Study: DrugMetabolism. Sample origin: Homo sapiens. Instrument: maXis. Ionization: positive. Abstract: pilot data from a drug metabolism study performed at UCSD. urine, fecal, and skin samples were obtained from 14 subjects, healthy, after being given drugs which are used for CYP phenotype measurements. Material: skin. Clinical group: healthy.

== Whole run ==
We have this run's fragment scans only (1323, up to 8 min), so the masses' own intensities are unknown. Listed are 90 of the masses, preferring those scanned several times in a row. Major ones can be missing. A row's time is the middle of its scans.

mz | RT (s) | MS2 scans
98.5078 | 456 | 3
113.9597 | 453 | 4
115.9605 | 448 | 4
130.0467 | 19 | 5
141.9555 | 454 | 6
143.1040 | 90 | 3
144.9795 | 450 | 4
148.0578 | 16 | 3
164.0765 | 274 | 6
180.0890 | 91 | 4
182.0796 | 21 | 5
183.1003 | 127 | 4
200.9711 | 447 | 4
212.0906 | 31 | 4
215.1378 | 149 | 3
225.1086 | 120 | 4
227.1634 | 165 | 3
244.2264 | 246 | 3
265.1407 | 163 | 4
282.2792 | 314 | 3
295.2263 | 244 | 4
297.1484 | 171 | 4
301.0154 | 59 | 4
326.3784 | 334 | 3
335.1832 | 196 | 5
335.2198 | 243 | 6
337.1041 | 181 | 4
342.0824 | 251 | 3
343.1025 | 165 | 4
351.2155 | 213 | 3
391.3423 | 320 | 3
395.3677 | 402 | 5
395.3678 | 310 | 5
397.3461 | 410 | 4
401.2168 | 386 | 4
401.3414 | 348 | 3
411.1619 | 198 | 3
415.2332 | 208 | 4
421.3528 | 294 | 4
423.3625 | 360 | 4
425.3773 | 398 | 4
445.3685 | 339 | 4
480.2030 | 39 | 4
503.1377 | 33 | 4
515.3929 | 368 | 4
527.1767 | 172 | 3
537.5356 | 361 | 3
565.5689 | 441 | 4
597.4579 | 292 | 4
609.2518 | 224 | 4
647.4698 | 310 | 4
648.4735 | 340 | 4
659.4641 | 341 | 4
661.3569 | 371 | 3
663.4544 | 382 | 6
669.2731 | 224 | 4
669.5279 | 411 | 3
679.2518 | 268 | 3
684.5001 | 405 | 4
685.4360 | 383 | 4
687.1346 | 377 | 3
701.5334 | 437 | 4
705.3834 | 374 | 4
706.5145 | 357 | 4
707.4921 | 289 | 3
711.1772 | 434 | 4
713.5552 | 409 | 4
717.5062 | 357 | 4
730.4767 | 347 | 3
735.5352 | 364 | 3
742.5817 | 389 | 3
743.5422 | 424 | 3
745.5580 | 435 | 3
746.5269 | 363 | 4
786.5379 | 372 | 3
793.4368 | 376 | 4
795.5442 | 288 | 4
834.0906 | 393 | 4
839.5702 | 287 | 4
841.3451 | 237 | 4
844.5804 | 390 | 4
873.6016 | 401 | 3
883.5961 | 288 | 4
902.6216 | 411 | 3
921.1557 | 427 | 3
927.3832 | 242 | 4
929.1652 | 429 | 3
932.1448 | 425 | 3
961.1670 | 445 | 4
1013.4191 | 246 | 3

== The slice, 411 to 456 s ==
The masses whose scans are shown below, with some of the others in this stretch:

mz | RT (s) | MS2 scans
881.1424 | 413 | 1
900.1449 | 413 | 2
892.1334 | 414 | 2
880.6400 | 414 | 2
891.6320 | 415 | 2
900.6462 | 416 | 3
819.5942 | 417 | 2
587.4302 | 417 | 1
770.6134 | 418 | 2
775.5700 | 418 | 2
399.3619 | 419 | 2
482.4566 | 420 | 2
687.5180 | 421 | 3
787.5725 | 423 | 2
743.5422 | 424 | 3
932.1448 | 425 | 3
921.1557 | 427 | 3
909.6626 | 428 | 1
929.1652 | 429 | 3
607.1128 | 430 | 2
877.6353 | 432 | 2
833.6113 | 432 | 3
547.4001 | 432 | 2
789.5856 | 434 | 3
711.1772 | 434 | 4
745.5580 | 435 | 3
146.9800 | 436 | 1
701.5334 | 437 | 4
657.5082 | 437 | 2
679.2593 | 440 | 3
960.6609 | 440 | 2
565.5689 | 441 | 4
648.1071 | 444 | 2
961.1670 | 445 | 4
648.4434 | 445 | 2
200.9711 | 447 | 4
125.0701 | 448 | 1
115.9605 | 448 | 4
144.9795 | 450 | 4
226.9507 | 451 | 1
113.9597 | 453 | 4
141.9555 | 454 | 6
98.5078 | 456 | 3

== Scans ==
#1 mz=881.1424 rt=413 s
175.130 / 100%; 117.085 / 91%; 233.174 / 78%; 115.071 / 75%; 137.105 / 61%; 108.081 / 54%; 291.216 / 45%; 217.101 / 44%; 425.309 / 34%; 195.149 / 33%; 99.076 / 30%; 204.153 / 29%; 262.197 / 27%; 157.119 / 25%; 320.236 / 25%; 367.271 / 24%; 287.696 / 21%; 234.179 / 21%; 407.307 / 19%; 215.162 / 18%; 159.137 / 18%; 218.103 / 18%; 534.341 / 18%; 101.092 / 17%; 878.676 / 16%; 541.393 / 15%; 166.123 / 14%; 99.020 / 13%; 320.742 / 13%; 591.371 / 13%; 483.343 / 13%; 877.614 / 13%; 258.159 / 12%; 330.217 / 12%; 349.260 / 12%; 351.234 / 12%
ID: Small ions: 166.123 C10H16NO+, 108.081 C7H10N+. No formula scored well. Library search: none.

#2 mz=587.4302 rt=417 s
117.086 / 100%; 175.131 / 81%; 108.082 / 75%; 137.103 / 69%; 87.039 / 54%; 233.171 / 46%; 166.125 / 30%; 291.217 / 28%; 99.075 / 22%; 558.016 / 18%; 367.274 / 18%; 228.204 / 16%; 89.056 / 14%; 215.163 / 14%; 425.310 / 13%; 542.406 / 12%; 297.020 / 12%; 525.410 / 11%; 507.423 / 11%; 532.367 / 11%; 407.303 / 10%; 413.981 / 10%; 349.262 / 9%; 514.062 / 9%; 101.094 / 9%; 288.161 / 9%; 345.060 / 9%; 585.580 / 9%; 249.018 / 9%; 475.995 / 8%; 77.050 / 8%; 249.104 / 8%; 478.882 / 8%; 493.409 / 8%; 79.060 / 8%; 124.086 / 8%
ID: Neutral losses: CH3NO to 542.406. Small ions: 108.082 C7H10N+. No formula scored well. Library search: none.

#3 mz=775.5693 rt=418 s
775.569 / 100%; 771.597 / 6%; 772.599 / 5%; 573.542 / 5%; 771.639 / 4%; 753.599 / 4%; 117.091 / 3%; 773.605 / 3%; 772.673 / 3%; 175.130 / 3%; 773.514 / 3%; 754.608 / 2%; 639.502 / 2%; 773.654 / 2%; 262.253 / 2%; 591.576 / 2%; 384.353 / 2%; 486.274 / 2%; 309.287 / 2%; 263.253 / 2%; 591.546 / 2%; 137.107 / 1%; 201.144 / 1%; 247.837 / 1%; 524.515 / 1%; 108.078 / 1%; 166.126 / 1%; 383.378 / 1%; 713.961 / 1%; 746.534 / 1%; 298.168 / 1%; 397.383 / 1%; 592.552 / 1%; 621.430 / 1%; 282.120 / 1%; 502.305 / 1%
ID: Best ion formula, uncertain: C44H80NaO9+. Another ion of the same compound would help confirm this.

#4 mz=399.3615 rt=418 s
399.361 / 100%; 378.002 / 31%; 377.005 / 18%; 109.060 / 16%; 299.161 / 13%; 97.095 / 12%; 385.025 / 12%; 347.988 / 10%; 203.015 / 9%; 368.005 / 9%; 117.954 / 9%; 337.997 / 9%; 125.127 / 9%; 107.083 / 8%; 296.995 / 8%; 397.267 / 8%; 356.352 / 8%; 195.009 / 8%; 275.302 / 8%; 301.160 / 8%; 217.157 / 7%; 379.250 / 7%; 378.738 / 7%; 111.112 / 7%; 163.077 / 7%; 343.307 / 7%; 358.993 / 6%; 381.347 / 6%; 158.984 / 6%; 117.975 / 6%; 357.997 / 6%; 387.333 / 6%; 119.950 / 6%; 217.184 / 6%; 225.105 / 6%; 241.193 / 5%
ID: Best ion formula, uncertain: C28H47O+. A better scan would help confirm this.

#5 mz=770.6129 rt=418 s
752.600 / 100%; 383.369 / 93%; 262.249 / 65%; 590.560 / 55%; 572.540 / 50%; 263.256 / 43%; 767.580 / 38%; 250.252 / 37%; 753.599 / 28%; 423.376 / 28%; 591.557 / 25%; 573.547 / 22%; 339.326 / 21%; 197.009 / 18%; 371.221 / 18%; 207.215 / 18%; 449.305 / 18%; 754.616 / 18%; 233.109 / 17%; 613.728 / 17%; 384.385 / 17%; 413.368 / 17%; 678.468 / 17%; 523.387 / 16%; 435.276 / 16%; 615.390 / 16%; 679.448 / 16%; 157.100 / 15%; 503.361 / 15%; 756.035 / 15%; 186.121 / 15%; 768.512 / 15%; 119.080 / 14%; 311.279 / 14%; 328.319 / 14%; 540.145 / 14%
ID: Ion C44H84NO9+, likely [M+H]+ of C44H83NO9; structure open. Likely class: Sphingolipids.
Peak formulas, by exact mass:
  752.600 C44H82NO8+ loss of H2O
  590.560 C42H72N+
  573.547 C35H73O5+ loss of C9H11NO4
  572.540 C38H70NO2+ loss of C6H14O7
  523.387 C27H55O9+
  449.305 C23H45O8+
  384.385 C24H50NO2+
  383.369 C28H47+
  371.221 C23H31O4+
  339.326 C22H43O2+
  328.319 C20H42NO2+
  250.252 C17H32N+
  157.100 C12H13+

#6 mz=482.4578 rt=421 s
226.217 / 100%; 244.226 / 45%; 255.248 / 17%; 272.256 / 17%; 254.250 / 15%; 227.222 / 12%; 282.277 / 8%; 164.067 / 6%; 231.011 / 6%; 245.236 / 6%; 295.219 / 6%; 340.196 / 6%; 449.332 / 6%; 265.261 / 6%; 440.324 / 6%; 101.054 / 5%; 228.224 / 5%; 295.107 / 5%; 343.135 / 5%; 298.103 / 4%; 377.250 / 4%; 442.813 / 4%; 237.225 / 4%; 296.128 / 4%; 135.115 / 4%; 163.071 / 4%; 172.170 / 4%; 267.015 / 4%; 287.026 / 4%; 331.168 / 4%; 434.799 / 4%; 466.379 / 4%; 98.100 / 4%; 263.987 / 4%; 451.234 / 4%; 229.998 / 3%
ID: Ion C30H60NO3+, likely [M+H]+ of C30H59NO3; structure open. Likely class: Fatty Acyls. A better scan would help confirm this.
Peak formulas, by exact mass:
  282.277 C18H36NO+
  272.256 C16H34NO2+
  244.226 C14H30NO2+
  226.217 C14H28NO+

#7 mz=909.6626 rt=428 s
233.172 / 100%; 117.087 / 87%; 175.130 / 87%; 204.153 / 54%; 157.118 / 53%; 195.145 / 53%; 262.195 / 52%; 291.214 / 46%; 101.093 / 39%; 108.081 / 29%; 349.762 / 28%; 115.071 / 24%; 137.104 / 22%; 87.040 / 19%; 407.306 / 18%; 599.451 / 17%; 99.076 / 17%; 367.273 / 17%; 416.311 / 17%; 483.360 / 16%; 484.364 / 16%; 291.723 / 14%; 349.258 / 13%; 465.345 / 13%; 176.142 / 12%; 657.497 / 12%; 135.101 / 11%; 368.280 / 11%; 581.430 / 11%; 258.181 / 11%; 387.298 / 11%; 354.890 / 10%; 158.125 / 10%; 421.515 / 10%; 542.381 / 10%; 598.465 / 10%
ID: Small ions: 135.101 C6H15O3+, 108.081 C7H10N+. No formula scored well. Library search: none.

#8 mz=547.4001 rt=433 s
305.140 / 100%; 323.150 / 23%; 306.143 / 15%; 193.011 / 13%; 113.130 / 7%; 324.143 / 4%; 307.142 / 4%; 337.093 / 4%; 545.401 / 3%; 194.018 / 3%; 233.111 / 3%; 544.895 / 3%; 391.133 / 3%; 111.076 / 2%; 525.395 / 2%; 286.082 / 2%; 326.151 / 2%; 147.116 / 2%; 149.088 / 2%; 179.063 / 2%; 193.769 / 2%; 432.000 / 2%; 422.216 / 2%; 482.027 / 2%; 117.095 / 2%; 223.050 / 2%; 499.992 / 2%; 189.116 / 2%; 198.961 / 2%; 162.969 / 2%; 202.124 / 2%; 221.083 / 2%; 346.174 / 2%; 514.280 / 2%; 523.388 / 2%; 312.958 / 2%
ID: Ion C33H55O6+, likely [M+H]+ of C33H54O6; structure open. Likely class: Benzene and substituted derivatives.
Peak formulas, by exact mass:
  323.150 C17H23O6+
  305.140 C17H21O5+
  193.011 C9H5O5+

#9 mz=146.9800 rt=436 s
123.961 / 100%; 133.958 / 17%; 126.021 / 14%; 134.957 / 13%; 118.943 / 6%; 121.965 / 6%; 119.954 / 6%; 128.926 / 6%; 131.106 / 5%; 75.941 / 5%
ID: Likely inorganic or metal-containing ion.

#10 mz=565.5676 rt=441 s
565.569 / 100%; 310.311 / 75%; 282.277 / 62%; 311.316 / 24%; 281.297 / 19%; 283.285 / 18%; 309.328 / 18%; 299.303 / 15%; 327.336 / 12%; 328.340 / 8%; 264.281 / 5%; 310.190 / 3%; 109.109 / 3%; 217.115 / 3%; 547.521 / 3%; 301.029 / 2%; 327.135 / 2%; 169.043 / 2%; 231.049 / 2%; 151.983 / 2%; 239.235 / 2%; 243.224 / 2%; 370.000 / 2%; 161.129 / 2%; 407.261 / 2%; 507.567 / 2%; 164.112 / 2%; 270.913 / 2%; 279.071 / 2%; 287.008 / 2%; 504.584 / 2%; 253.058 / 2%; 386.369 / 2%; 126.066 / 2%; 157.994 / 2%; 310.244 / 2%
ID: Tentatively N-[2-(hexadecanoylamino)ethyl]octadecanamide, CCCCCCCCCCCCCCCCCC(=O)NCCNC(=O)CCCCCCCCCCCCCCC or a related isomer (C36H72N2O2, [M+H]+).
Peak formulas, by exact mass:
  565.569 C36H73N2O2+ (precursor)
  327.336 C20H43N2O+
  310.311 C20H40NO+
  309.328 C20H41N2+
  299.303 C18H39N2O+
  282.277 C18H36NO+
  281.297 C18H37N2+

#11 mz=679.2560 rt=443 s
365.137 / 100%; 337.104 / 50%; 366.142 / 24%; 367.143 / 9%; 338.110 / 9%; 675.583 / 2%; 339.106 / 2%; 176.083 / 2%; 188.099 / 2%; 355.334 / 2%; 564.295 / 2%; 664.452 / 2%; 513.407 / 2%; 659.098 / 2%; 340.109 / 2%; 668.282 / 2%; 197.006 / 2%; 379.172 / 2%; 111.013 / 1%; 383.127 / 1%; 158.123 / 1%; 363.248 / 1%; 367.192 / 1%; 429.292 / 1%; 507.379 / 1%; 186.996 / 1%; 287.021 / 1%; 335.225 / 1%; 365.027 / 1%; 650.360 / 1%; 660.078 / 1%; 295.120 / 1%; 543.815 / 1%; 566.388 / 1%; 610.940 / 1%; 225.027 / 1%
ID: Tentative formulas, best first: C31H44NaO15+ 0.12. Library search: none.

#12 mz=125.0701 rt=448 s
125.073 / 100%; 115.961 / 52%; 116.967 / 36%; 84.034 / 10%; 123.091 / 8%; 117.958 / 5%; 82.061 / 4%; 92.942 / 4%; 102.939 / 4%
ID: Best ion formula, uncertain: C6H9N2O+. A better scan would help confirm this.

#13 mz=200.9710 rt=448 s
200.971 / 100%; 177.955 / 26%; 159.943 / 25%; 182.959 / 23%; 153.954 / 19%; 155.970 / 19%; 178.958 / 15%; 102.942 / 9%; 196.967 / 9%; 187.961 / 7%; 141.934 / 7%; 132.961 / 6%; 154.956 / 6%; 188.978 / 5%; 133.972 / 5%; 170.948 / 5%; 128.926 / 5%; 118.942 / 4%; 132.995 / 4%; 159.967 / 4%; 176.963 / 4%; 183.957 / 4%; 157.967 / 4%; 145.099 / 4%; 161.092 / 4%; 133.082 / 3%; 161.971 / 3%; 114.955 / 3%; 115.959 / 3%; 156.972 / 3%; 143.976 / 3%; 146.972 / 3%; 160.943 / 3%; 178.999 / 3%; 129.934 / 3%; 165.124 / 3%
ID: Likely inorganic or metal-containing ion. A better scan would help confirm this.

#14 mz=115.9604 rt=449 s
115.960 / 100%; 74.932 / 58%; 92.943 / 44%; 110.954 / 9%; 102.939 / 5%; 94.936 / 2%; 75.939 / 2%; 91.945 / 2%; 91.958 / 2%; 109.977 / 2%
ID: Likely inorganic or metal-containing ion.

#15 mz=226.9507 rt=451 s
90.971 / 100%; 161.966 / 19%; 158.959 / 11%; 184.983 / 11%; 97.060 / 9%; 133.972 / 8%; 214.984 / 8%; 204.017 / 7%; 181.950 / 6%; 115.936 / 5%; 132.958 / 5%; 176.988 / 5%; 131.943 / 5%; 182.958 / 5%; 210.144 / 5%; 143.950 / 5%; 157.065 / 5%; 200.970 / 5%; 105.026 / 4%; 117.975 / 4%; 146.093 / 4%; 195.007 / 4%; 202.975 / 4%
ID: Likely salt cluster ion. A better scan would help confirm this.

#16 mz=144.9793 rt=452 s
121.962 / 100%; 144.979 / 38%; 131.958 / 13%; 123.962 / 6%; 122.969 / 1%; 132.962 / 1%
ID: Likely inorganic or metal-containing ion. A better scan would help confirm this.

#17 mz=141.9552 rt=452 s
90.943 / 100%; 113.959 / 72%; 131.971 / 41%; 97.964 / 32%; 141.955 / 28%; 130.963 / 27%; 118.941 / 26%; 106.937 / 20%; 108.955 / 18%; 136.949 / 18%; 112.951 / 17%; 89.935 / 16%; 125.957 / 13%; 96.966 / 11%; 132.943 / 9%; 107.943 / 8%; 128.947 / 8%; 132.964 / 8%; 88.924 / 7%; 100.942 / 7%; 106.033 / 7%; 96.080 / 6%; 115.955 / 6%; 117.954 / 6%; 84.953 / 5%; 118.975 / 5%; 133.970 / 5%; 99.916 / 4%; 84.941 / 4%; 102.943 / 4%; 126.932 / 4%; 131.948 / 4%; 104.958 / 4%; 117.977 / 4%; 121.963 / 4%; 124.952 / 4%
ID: Likely inorganic or metal-containing ion.

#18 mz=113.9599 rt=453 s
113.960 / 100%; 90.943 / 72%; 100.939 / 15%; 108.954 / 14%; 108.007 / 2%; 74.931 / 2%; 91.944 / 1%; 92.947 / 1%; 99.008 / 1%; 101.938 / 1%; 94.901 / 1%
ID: Likely inorganic or metal-containing ion.

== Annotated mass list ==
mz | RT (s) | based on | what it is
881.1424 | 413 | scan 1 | unknown
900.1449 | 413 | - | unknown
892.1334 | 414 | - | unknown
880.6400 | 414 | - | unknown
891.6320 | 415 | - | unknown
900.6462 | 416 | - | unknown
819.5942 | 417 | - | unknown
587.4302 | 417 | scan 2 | unknown
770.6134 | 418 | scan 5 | probably C44H83NO9 [M+H]+
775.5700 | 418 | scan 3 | tentatively C44H80NaO9+
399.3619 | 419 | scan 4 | tentatively C28H47O+
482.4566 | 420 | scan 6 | probably C30H59NO3 [M+H]+
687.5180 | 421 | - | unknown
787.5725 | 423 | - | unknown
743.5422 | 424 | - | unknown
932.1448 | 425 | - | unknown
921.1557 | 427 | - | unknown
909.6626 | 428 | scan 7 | unknown
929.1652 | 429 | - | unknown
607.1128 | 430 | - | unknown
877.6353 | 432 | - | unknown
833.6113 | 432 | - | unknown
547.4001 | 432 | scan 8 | probably C33H54O6 [M+H]+
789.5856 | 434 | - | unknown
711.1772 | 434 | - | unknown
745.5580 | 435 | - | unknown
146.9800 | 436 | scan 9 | probably an inorganic or metal-containing ion
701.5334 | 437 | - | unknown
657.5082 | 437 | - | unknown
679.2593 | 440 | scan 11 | unknown
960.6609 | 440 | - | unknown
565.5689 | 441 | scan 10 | tentatively N-[2-(hexadecanoylamino)ethyl]octadecanamide or an isomer, C36H72N2O2 [M+H]+, usually a lab contaminant
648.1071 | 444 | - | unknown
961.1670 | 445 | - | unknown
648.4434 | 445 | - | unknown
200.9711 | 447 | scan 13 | probably an inorganic or metal-containing ion
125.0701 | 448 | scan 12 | tentatively C6H9N2O+
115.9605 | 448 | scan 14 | probably an inorganic or metal-containing ion
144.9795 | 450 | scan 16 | probably an inorganic or metal-containing ion
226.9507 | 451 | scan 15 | probably a salt cluster ion
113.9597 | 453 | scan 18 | probably an inorganic or metal-containing ion
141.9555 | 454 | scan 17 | probably an inorganic or metal-containing ion
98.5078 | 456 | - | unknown